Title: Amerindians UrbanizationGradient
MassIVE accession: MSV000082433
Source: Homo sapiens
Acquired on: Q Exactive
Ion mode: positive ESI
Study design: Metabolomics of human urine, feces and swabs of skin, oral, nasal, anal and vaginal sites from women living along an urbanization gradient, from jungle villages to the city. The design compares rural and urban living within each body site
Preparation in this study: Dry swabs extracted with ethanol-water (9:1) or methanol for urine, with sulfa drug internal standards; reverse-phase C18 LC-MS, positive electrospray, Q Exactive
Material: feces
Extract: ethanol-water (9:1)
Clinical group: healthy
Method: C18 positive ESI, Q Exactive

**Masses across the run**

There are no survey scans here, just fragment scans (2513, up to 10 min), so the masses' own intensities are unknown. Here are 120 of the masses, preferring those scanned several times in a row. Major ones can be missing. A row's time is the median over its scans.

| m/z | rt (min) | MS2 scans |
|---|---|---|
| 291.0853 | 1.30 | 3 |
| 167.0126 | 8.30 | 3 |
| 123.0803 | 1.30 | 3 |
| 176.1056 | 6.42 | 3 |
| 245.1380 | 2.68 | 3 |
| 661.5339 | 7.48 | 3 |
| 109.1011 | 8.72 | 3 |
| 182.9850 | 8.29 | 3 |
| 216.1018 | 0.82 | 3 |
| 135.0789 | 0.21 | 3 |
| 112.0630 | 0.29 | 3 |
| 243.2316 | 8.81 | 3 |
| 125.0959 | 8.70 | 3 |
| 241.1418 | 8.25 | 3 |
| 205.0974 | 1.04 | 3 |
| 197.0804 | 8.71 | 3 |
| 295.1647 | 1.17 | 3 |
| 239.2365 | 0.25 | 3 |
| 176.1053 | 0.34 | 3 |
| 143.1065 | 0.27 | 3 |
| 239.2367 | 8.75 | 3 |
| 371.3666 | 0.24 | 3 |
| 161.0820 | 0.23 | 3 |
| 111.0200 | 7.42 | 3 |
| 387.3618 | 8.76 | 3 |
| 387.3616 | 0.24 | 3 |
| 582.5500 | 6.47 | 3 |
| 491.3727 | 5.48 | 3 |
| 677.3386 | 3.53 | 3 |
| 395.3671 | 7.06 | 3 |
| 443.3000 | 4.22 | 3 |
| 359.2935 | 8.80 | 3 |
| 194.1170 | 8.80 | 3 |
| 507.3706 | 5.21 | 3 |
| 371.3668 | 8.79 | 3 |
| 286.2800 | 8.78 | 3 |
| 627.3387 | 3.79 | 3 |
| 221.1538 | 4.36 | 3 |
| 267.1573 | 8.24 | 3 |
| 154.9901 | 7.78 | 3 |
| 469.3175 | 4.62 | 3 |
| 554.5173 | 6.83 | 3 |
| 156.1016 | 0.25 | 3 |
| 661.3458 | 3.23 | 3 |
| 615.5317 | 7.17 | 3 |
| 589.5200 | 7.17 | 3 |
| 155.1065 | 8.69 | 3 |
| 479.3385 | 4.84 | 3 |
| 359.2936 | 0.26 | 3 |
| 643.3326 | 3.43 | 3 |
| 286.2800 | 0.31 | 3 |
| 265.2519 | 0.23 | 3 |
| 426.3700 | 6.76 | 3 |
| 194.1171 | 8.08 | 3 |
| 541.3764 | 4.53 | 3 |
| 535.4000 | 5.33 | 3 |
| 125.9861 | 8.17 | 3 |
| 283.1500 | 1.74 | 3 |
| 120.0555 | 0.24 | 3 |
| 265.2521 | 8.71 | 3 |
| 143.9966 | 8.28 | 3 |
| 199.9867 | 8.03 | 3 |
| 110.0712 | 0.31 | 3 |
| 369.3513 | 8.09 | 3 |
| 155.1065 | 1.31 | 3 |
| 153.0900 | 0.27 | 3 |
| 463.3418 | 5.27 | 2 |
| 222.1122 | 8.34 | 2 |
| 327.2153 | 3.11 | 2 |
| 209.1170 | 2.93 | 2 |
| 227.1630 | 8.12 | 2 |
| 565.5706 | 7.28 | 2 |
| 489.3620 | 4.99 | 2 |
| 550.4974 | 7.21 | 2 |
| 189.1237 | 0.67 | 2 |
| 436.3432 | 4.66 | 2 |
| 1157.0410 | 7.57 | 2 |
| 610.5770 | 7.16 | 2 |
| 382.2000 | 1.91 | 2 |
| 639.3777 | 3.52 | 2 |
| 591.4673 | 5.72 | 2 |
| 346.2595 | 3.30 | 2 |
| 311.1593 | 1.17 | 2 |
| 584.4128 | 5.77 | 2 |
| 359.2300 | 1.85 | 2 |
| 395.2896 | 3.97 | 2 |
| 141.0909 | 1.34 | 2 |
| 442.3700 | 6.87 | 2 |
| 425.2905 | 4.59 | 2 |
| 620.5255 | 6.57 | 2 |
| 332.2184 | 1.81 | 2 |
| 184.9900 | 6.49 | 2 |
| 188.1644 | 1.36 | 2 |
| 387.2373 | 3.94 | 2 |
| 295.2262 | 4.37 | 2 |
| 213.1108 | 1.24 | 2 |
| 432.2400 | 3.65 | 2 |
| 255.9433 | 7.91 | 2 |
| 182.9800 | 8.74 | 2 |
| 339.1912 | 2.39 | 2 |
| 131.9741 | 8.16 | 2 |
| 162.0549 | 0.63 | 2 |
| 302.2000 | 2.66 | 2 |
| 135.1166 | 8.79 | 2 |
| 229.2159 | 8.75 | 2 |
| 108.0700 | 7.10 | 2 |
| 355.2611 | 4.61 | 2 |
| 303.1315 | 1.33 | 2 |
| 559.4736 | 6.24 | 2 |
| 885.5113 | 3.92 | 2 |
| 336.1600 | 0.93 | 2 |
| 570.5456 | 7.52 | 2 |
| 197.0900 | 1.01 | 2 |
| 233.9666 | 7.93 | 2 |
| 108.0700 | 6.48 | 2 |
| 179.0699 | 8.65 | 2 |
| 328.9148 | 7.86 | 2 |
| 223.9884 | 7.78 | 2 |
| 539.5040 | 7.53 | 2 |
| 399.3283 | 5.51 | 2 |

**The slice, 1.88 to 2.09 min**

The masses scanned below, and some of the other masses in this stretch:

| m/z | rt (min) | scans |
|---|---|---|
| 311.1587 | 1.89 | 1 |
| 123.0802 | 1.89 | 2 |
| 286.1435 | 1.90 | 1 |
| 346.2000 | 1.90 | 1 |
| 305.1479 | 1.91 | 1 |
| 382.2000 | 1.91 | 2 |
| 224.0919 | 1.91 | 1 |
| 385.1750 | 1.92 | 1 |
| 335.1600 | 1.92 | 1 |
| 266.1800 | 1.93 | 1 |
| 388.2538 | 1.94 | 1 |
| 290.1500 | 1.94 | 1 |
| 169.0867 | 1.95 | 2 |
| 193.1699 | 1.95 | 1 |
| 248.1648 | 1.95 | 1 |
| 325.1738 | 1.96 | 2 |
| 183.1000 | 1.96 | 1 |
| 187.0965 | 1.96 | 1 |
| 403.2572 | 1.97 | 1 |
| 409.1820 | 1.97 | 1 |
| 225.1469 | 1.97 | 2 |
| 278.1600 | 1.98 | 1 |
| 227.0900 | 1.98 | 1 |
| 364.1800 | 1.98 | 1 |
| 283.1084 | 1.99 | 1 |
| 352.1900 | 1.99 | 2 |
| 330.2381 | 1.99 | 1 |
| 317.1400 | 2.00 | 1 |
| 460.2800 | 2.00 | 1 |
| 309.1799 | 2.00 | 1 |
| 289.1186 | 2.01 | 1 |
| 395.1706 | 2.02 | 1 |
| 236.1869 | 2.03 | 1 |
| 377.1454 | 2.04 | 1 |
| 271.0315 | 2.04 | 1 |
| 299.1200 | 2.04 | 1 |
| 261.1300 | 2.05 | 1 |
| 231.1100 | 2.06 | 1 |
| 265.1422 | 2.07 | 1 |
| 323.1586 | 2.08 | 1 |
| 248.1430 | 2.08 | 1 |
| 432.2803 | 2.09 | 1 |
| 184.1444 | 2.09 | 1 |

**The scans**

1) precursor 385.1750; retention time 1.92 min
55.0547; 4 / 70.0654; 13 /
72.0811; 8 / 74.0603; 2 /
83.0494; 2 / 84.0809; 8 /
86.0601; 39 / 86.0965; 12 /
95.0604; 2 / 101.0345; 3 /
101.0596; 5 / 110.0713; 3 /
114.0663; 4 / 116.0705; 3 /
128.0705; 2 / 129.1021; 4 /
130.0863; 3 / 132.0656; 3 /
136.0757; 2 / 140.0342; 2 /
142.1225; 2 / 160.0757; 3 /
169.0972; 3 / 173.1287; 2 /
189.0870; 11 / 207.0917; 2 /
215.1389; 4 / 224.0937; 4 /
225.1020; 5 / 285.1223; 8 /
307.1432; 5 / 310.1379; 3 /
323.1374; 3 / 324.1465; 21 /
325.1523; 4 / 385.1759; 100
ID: C21H25N2O5+; most likely C21H24N2O5 as [M+H]+. No structure assigned. This scan alone may not settle the call.
Fragment ions:
385.1759 C21H25N2O5+ (precursor)
324.1465 C19H20N2O3+•
323.1374 C19H19N2O3+ (loss of C2H6O2)
307.1432 C19H19N2O2+ (loss of C2H6O3)
285.1223 C16H17N2O3+
225.1020 C14H13N2O+
215.1389 C10H19N2O3+
207.0917 C14H11N2+
189.0870 C7H13N2O4+
173.1287 C8H17N2O2+
169.0972 C8H13N2O2+
160.0757 C10H10NO+
142.1225 C8H16NO+
140.0342 C6H6NO3+
136.0757 C8H10NO+
132.0656 C5H10NO3+
130.0863 C6H12NO2+
129.1021 C6H13N2O+
128.0705 C6H10NO2+
116.0705 C5H10NO2+
101.0596 C5H9O2+
101.0345 C3H5N2O2+
95.0604 C5H7N2+
86.0965 C5H12N+
86.0601 C4H8NO+
84.0809 C5H10N+
83.0494 C5H7O+
74.0603 C3H8NO+
72.0811 C4H10N+
70.0654 C4H8N+
55.0547 C4H7+

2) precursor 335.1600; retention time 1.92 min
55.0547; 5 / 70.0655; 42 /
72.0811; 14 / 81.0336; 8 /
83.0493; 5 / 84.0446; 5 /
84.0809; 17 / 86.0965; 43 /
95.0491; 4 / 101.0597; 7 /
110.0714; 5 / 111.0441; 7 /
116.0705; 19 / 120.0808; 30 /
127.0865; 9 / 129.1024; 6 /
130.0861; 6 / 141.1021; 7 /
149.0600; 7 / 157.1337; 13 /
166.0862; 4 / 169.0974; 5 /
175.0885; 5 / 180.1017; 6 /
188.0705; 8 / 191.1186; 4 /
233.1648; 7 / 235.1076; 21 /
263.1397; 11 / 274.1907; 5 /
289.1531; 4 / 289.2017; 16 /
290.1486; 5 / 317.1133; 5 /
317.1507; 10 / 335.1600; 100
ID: C17H23N2O5+; most likely C17H22N2O5 as [M+H]+. No structure assigned.
Fragment ions:
335.1600 C17H23N2O5+ (precursor)
317.1507 C17H21N2O4+ (loss of H2O)
289.1531 C16H21N2O3+ (loss of CH2O2)
263.1397 C14H19N2O3+ (loss of C3H4O2)
235.1076 C12H15N2O3+
233.1648 C14H21N2O+
191.1186 C11H15N2O+
188.0705 C11H10NO2+
180.1017 C10H14NO2+
169.0974 C8H13N2O2+
166.0862 C9H12NO2+
157.1337 C8H17N2O+
149.0600 C9H9O2+
141.1021 C7H13N2O+
130.0861 C6H12NO2+
129.1024 C6H13N2O+
127.0865 C6H11N2O+
120.0808 C8H10N+
116.0705 C5H10NO2+
111.0441 C6H7O2+
101.0597 C5H9O2+
95.0491 C6H7O+
86.0965 C5H12N+
84.0809 C5H10N+
84.0446 C4H6NO+
83.0493 C5H7O+
81.0336 C5H5O+
72.0811 C4H10N+
70.0655 C4H8N+
55.0547 C4H7+

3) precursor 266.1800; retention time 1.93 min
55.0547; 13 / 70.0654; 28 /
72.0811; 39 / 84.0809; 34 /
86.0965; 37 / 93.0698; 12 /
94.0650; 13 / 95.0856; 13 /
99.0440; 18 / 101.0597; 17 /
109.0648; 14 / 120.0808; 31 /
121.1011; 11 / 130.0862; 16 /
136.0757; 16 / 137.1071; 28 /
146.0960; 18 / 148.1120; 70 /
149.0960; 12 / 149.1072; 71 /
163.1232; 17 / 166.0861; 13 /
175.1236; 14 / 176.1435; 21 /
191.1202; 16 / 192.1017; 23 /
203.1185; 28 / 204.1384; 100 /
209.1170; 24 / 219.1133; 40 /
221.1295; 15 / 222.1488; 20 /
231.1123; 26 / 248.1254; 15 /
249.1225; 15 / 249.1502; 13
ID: Fragments with one fitting formula: 86.0965 C5H12N+, 72.0811 C4H10N+, 55.0547 C4H7+. Commonly read as 86.0965 (leucine or isoleucine immonium), though other structures fit. No confident formula. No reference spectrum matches.

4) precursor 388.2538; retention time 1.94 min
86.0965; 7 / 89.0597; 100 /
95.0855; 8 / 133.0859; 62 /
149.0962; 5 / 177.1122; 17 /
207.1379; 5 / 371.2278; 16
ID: Likely Octaethylene glycol, OCCOCCOCCOCCOCCOCCOCCOCCO (C16H34O9, [M+NH4]+).
Fragment ions:
371.2278 C16H35O9+ (loss of NH3)
207.1379 C13H19O2+
177.1122 C8H17O4+ (*CCOCCOCCOCCO)
149.0962 C10H13O+
95.0855 C7H11+
89.0597 C4H9O2+ (*CCOCCO)
Ranked candidates for C16H34O9 [M+NH4]+:
Octaethylene glycol, OCCOCCOCCOCCOCCOCCOCCOCCO: 0.73
none of these: 0.27

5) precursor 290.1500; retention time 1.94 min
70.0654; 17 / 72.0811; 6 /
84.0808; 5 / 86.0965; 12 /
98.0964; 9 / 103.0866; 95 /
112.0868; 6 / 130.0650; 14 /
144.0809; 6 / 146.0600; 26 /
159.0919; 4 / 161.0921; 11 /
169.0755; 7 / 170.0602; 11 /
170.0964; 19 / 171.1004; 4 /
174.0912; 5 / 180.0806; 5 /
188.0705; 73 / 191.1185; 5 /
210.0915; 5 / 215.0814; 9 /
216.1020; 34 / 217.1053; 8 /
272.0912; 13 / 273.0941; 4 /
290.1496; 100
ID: C15H20N3O3+; most likely C15H19N3O3 as [M+H]+. No structure assigned.
Fragment ions:
290.1496 C15H20N3O3+ (precursor)
216.1020 C13H14NO2+ (loss of C2H6N2O)
215.0814 C12H11N2O2+ (loss of C3H9NO)
210.0915 C14H12NO+
191.1185 C11H15N2O+ (loss of C4H5NO2)
188.0705 C11H10NO2+
180.0806 C13H10N+
174.0912 C11H12NO+
170.0964 C12H12N+
170.0602 C11H8NO+
169.0755 C11H9N2+
161.0921 C6H13N2O3+
159.0919 C10H11N2+
146.0600 C9H8NO+
144.0809 C10H10N+
130.0650 C9H8N+
112.0868 C5H10N3+
103.0866 C4H11N2O+
98.0964 C6H12N+
86.0965 C5H12N+
84.0808 C5H10N+
72.0811 C4H10N+
70.0654 C4H8N+

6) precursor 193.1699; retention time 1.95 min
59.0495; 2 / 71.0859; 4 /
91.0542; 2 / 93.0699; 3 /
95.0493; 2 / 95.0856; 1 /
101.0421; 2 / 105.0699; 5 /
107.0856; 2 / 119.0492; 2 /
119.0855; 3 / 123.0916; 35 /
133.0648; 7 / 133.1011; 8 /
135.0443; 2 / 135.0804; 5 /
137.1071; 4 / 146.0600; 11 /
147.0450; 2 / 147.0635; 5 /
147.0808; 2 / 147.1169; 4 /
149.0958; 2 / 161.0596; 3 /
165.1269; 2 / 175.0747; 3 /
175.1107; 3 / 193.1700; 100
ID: Ion formula C12H21N2+; adduct and structure open.
Fragment ions:
193.1700 C12H21N2+ (precursor)
147.1169 C11H15+ (loss of CH6N2)
137.1071 C8H13N2+ (loss of C4H8)
123.0916 C7H11N2+ (loss of C5H10)
119.0855 C9H11+ (loss of C3H10N2)
107.0856 C8H11+ (loss of C4H10N2)
105.0699 C8H9+ (loss of C4H12N2)
95.0856 C7H11+ (loss of C5H10N2)
93.0699 C7H9+
91.0542 C7H7+
71.0859 C5H11+

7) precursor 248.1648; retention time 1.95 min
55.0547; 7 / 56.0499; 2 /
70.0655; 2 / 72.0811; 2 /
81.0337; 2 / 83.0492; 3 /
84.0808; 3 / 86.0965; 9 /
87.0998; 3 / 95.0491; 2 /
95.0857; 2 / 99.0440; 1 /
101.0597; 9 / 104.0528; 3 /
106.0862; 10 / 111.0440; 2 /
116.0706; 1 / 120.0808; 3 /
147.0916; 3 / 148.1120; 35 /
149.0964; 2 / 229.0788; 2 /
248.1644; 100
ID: Ion formula C15H22NO2+; adduct and structure open.
Fragment ions:
248.1644 C15H22NO2+ (precursor)
149.0964 C10H13O+ (loss of C5H9NO)
148.1120 C10H14N+
120.0808 C8H10N+
116.0706 C5H10NO2+
111.0440 C6H7O2+
106.0862 C4H12NO2+
101.0597 C5H9O2+
99.0440 C5H7O2+
95.0857 C7H11+
95.0491 C6H7O+
86.0965 C5H12N+
84.0808 C5H10N+
83.0492 C5H7O+
81.0337 C5H5O+
72.0811 C4H10N+
70.0655 C4H8N+
56.0499 C3H6N+
55.0547 C4H7+

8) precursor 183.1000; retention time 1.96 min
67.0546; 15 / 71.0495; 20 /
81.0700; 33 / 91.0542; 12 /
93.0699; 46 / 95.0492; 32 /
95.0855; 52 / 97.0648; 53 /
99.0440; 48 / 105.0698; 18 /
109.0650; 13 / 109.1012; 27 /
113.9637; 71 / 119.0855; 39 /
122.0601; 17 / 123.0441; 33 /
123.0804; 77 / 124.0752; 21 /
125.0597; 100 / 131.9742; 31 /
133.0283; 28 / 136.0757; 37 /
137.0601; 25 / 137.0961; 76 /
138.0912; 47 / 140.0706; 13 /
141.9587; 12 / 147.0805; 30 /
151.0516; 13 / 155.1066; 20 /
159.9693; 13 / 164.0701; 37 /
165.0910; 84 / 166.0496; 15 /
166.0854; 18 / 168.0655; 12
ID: Formula candidates: C10H15O3+ 0.73. The first would be C10H14O3 as [M+H]+. If C10H15O3+: peaks explained: 165.0910 C10H13O2+, 155.1066 C9H15O2+, 147.0805 C10H11O+, 137.0961 C9H13O+, 137.0601 C8H9O2+, 125.0597 C7H9O2+, 123.0804 C8H11O+, 123.0441 C7H7O2+, 119.0855 C9H11+, 109.1012 C8H13+, 109.0650 C7H9O+, 105.0698 C8H9+, 99.0440 C5H7O2+, 97.0648 C6H9O+, 95.0855 C7H11+, 95.0492 C6H7O+, 93.0699 C7H9+, 91.0542 C7H7+, 81.0700 C6H9+, 71.0495 C4H7O+, 67.0546 C5H7+. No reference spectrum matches. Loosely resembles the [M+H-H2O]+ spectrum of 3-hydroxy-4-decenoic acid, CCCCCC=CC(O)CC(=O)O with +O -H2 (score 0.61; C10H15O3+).

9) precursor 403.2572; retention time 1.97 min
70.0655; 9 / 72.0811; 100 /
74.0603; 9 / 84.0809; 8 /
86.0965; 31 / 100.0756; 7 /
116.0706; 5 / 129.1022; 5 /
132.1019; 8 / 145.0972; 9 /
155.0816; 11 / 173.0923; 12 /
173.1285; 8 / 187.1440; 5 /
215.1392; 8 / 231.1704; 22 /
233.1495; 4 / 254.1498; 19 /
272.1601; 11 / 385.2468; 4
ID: Best ion formula, uncertain: C18H35N4O6+. This scan alone may not settle the call.
Fragment ions:
385.2468 C18H33N4O5+ (loss of H2O)
272.1601 C12H22N3O4+
254.1498 C12H20N3O3+
233.1495 C10H21N2O4+
231.1704 C11H23N2O3+
215.1392 C10H19N2O3+
187.1440 C9H19N2O2+
173.1285 C8H17N2O2+
173.0923 C7H13N2O3+
155.0816 C7H11N2O2+
145.0972 C6H13N2O2+
132.1019 C6H14NO2+
129.1022 C6H13N2O+
116.0706 C5H10NO2+
100.0756 C5H10NO+
86.0965 C5H12N+
84.0809 C5H10N+
74.0603 C3H8NO+
72.0811 C4H10N+
70.0655 C4H8N+

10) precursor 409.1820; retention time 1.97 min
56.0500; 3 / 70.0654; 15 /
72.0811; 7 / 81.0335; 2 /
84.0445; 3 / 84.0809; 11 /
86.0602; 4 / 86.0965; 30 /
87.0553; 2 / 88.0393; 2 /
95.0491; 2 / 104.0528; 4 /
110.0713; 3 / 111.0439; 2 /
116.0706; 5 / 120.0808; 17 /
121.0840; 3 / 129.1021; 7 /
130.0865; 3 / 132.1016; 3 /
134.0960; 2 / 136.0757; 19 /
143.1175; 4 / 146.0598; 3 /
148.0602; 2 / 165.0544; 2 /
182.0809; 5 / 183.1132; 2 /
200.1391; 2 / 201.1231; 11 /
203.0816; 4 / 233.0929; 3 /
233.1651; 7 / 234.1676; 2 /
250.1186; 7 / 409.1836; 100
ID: Appears at about the same time as scan 4, and together they fit one molecule, C16H34O9, as [M+NH4]+ there and [M+K]+ here. Without that clue: Fragments with one fitting formula: 134.0960 C9H12N+, 120.0808 C8H10N+, 116.0706 C5H10NO2+, 88.0393 C3H6NO2+, 87.0553 C3H7N2O+, 86.0965 C5H12N+, 86.0602 C4H8NO+, 84.0809 C5H10N+, 84.0445 C4H6NO+, 72.0811 C4H10N+, 70.0654 C4H8N+, 56.0500 C3H6N+. Commonly read as 120.0808 (phenylalanine immonium), 86.0965 (leucine or isoleucine immonium), 84.0809 (lysine or pipecolate immonium), though other structures fit. Formula candidates: C16H29N2O10+ 0.25. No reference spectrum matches.

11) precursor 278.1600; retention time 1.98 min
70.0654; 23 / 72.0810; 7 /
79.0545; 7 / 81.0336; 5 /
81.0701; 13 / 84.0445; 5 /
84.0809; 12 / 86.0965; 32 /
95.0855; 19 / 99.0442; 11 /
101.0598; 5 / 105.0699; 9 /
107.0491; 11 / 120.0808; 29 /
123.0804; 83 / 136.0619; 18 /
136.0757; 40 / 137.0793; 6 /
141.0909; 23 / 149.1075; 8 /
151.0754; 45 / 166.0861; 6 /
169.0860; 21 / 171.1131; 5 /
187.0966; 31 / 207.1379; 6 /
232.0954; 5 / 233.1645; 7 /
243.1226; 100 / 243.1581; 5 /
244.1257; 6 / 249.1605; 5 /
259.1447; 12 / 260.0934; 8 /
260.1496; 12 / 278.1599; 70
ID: Ion formula C12H24NO6+; adduct and structure open. This scan alone may not settle the call.
Fragment ions:
278.1599 C12H24NO6+ (precursor)
260.1496 C12H22NO5+ (loss of H2O)
243.1226 C12H19O5+ (loss of H2O + NH3)
187.0966 C9H15O4+ (loss of C3H9NO2)
169.0860 C9H13O3+
166.0861 C9H12NO2+
151.0754 C9H11O2+
141.0909 C8H13O2+
123.0804 C8H11O+
107.0491 C7H7O+
105.0699 C8H9+
101.0598 C5H9O2+
99.0442 C5H7O2+
95.0855 C7H11+
81.0701 C6H9+
81.0336 C5H5O+
79.0545 C6H7+

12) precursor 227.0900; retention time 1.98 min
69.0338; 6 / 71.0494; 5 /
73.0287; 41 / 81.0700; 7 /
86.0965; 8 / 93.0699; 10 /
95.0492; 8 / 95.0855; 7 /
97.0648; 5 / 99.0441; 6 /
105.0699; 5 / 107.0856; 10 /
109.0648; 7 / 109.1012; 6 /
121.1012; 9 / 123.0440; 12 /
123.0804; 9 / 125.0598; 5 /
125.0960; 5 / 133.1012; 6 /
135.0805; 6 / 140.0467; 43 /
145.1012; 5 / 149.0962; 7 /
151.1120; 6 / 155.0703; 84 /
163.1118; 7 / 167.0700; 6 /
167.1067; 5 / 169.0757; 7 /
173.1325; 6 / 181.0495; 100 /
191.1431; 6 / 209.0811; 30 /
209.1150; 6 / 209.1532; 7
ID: Losses from the precursor: C2H6O to 181.0495. Formula candidates: C11H15O5+ 0.87. The first would be C11H14O5 as [M+H]+. If C11H15O5+: fragments: 209.0811 C11H13O4+, 181.0495 C9H9O4+, 167.0700 C9H11O3+, 155.0703 C8H11O3+, 149.0962 C10H13O+, 135.0805 C9H11O+, 125.0960 C8H13O+, 125.0598 C7H9O2+, 123.0804 C8H11O+, 123.0440 C7H7O2+, 109.1012 C8H13+, 109.0648 C7H9O+, 107.0856 C8H11+, 105.0699 C8H9+, 99.0441 C5H7O2+, 97.0648 C6H9O+, 95.0855 C7H11+, 95.0492 C6H7O+, 93.0699 C7H9+, 81.0700 C6H9+, 73.0287 C3H5O2+, 71.0494 C4H7O+, 69.0338 C4H5O+. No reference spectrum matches.

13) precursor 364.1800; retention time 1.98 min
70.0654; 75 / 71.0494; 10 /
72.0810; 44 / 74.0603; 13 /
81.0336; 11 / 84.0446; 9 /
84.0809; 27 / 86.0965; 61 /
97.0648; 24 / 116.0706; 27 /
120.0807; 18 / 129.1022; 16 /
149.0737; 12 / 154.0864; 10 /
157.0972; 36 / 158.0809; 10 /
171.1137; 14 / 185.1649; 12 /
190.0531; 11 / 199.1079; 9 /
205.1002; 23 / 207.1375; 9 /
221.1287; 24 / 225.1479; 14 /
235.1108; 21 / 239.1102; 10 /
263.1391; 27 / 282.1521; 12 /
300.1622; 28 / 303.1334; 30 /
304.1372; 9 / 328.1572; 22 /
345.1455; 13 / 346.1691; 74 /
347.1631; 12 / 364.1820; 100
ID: Losses from the precursor: H2O to 346.1691. Fragments with one fitting formula: 120.0807 C8H10N+, 116.0706 C5H10NO2+, 86.0965 C5H12N+, 84.0809 C5H10N+, 84.0446 C4H6NO+, 74.0603 C3H8NO+, 72.0810 C4H10N+, 70.0654 C4H8N+. Commonly read as 120.0807 (phenylalanine immonium), 86.0965 (leucine or isoleucine immonium), 84.0809 (lysine or pipecolate immonium), though other structures fit. No confident formula. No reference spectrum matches.

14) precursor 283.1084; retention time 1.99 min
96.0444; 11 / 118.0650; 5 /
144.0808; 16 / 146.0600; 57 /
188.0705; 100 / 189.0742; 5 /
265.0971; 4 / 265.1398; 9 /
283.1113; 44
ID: Ion formula C16H15N2O3+; adduct and structure open.
Fragment ions:
265.0971 C16H13N2O2+ (loss of H2O)
188.0705 C11H10NO2+ (loss of C5H5NO)
146.0600 C9H8NO+
144.0808 C10H10N+
118.0650 C8H8N+
96.0444 C5H6NO+
Ranked candidates for C16H15N2O3 [M]+:
O=C(O)C(Cc1c[nH]c2ccccc12)[n+]1cccc(O)c1 (in silico): 0.23
none of these: 0.77

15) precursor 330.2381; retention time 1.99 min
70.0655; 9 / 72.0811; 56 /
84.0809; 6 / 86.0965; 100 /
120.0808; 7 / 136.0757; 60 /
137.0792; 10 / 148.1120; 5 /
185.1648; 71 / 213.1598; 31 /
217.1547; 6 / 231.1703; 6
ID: C16H32N3O4+; most likely C16H31N3O4 as [M+H]+. No structure assigned.
Fragment ions:
231.1703 C11H23N2O3+ (loss of C5H9NO)
217.1547 C10H21N2O3+
213.1598 C11H21N2O2+
185.1648 C10H21N2O+
148.1120 C10H14N+
136.0757 C8H10NO+
120.0808 C8H10N+
86.0965 C5H12N+
84.0809 C5H10N+
72.0811 C4H10N+
70.0655 C4H8N+
Ranked candidates for C16H31N3O4 [M+H]+:
Leu-Val-Val, CC(C)CC(N)C(=O)NC(C(=O)NC(C(=O)O)C(C)C)C(C)C: 0.11
Ile-Val-Val, CCC(C)C(N)C(=O)NC(C(=O)NC(C(=O)O)C(C)C)C(C)C: 0.05
Val-Ile-Val, CCC(C)C(NC(=O)C(N)C(C)C)C(=O)NC(C(=O)O)C(C)C: 0.05
Val-Leu-Val, CC(C)CC(NC(=O)C(N)C(C)C)C(=O)NC(C(=O)O)C(C)C: 0.03
none of these: 0.76

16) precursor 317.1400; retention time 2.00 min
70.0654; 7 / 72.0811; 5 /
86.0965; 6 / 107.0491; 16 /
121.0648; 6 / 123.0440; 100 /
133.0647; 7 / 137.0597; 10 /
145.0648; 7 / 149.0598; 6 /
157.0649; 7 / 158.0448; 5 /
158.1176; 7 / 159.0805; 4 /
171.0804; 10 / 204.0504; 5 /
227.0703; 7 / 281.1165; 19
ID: C18H21O5+; most likely C18H20O5 as [M+H]+. No structure assigned.
Fragment ions:
281.1165 C18H17O3+ (loss of 2 H2O)
227.0703 C14H11O3+ (loss of C4H10O2)
171.0804 C12H11O+
159.0805 C11H11O+
157.0649 C11H9O+
149.0598 C9H9O2+
145.0648 C10H9O+
137.0597 C8H9O2+
133.0647 C9H9O+
123.0440 C7H7O2+
121.0648 C8H9O+
107.0491 C7H7O+

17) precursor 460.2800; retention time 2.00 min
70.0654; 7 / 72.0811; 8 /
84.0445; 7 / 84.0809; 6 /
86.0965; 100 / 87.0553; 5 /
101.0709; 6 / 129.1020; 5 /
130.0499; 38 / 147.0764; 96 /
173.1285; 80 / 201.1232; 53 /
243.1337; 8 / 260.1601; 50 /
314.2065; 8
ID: C20H38N5O7+; most likely C20H37N5O7 as [M+H]+. No structure assigned.
Fragment ions:
314.2065 C15H28N3O4+
260.1601 C11H22N3O4+
243.1337 C11H19N2O4+
201.1232 C9H17N2O3+
173.1285 C8H17N2O2+
147.0764 C5H11N2O3+
130.0499 C5H8NO3+
129.1020 C6H13N2O+
101.0709 C4H9N2O+
87.0553 C3H7N2O+
86.0965 C5H12N+
84.0809 C5H10N+
84.0445 C4H6NO+
72.0811 C4H10N+
70.0654 C4H8N+

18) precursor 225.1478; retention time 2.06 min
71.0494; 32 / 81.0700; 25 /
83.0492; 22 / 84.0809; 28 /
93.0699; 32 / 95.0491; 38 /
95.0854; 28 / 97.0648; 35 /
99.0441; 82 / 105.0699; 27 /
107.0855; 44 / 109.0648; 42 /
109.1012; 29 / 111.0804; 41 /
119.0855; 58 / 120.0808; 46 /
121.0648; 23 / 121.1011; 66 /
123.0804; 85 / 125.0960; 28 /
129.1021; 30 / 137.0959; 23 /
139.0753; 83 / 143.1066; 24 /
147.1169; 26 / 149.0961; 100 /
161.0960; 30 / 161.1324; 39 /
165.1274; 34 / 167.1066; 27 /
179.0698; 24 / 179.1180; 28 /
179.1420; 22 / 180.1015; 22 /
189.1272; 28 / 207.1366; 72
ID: Level 4: C13H21O3+.
Fragment ions:
207.1366 C13H19O2+ (loss of H2O)
189.1272 C13H17O+ (loss of 2 H2O)
179.1420 C12H19O+ (loss of CH2O2)
167.1066 C10H15O2+ (loss of C3H6O)
165.1274 C11H17O+ (loss of C2H4O2)
161.1324 C12H17+ (loss of CH2O2 + H2O)
161.0960 C11H13O+
149.0961 C10H13O+ (loss of C3H8O2)
147.1169 C11H15+ (loss of C2H6O3)
143.1066 C8H15O2+ (loss of C5H6O)
139.0753 C8H11O2+ (loss of C5H10O)
137.0959 C9H13O+ (loss of C4H8O2)
125.0960 C8H13O+
123.0804 C8H11O+
121.0648 C8H9O+
119.0855 C9H11+
111.0804 C7H11O+
109.1012 C8H13+
109.0648 C7H9O+
107.0855 C8H11+
105.0699 C8H9+
99.0441 C5H7O2+
97.0648 C6H9O+
95.0854 C7H11+
95.0491 C6H7O+
93.0699 C7H9+
83.0492 C5H7O+
81.0700 C6H9+
71.0494 C4H7O+

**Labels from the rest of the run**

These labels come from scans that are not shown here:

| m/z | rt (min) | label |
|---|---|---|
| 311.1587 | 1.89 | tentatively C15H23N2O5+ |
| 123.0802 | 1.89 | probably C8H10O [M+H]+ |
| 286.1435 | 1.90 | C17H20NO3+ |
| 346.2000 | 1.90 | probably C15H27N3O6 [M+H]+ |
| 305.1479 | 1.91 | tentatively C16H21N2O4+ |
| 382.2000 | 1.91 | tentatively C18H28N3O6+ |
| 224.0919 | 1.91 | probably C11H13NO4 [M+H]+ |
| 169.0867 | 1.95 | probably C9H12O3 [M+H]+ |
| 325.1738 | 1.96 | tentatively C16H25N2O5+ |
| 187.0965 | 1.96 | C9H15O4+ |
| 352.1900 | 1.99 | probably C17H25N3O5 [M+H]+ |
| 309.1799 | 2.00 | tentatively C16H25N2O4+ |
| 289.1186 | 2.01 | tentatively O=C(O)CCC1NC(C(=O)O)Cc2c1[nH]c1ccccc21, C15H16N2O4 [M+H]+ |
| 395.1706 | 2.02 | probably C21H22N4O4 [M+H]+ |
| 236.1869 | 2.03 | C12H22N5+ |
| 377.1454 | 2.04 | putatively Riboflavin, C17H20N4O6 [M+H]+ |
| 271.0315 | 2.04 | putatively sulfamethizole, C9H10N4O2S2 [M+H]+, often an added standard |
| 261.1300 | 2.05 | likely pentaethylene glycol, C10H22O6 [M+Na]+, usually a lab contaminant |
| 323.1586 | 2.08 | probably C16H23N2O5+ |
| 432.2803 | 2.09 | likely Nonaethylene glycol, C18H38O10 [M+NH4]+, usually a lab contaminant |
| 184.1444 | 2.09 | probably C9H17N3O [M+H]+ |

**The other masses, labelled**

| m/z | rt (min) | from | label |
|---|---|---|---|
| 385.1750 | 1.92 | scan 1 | probably C21H24N2O5 [M+H]+ |
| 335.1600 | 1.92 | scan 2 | probably C17H22N2O5 [M+H]+ |
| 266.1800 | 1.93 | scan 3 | unassigned |
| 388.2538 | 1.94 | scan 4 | likely Octaethylene glycol, C16H34O9 [M+NH4]+, usually a lab contaminant |
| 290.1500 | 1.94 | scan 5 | probably C15H19N3O3 [M+H]+ |
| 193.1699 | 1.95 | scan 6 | C12H21N2+ |
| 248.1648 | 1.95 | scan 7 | C15H22NO2+ |
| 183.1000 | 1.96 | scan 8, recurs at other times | unassigned (perhaps background, or a peak's tail) |
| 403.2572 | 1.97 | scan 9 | tentatively C18H35N4O6+ |
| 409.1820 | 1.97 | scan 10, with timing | probably [M+K]+ of the molecule that gives 388.2538 (likely Octaethylene glycol), usually a lab contaminant |
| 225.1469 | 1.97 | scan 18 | C13H21O3+ |
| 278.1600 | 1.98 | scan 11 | probably C12H24NO6+ |
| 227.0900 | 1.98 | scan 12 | unassigned |
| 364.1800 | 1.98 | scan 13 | unassigned |
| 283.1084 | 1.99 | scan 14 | C16H15N2O3+ |
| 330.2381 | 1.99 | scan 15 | probably C16H31N3O4 [M+H]+ |
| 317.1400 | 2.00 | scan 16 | probably C18H20O5 [M+H]+ |
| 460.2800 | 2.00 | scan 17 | probably C20H37N5O7 [M+H]+ |
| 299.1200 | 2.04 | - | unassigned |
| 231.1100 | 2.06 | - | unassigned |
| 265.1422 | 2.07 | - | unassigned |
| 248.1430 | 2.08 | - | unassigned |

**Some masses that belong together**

- At 1.94 min, 2 masses probably come from one molecule, likely Octaethylene glycol (C16H34O9), usually a lab contaminant: 388.2538 [M+NH4]+ and 409.1820 [M+K]+.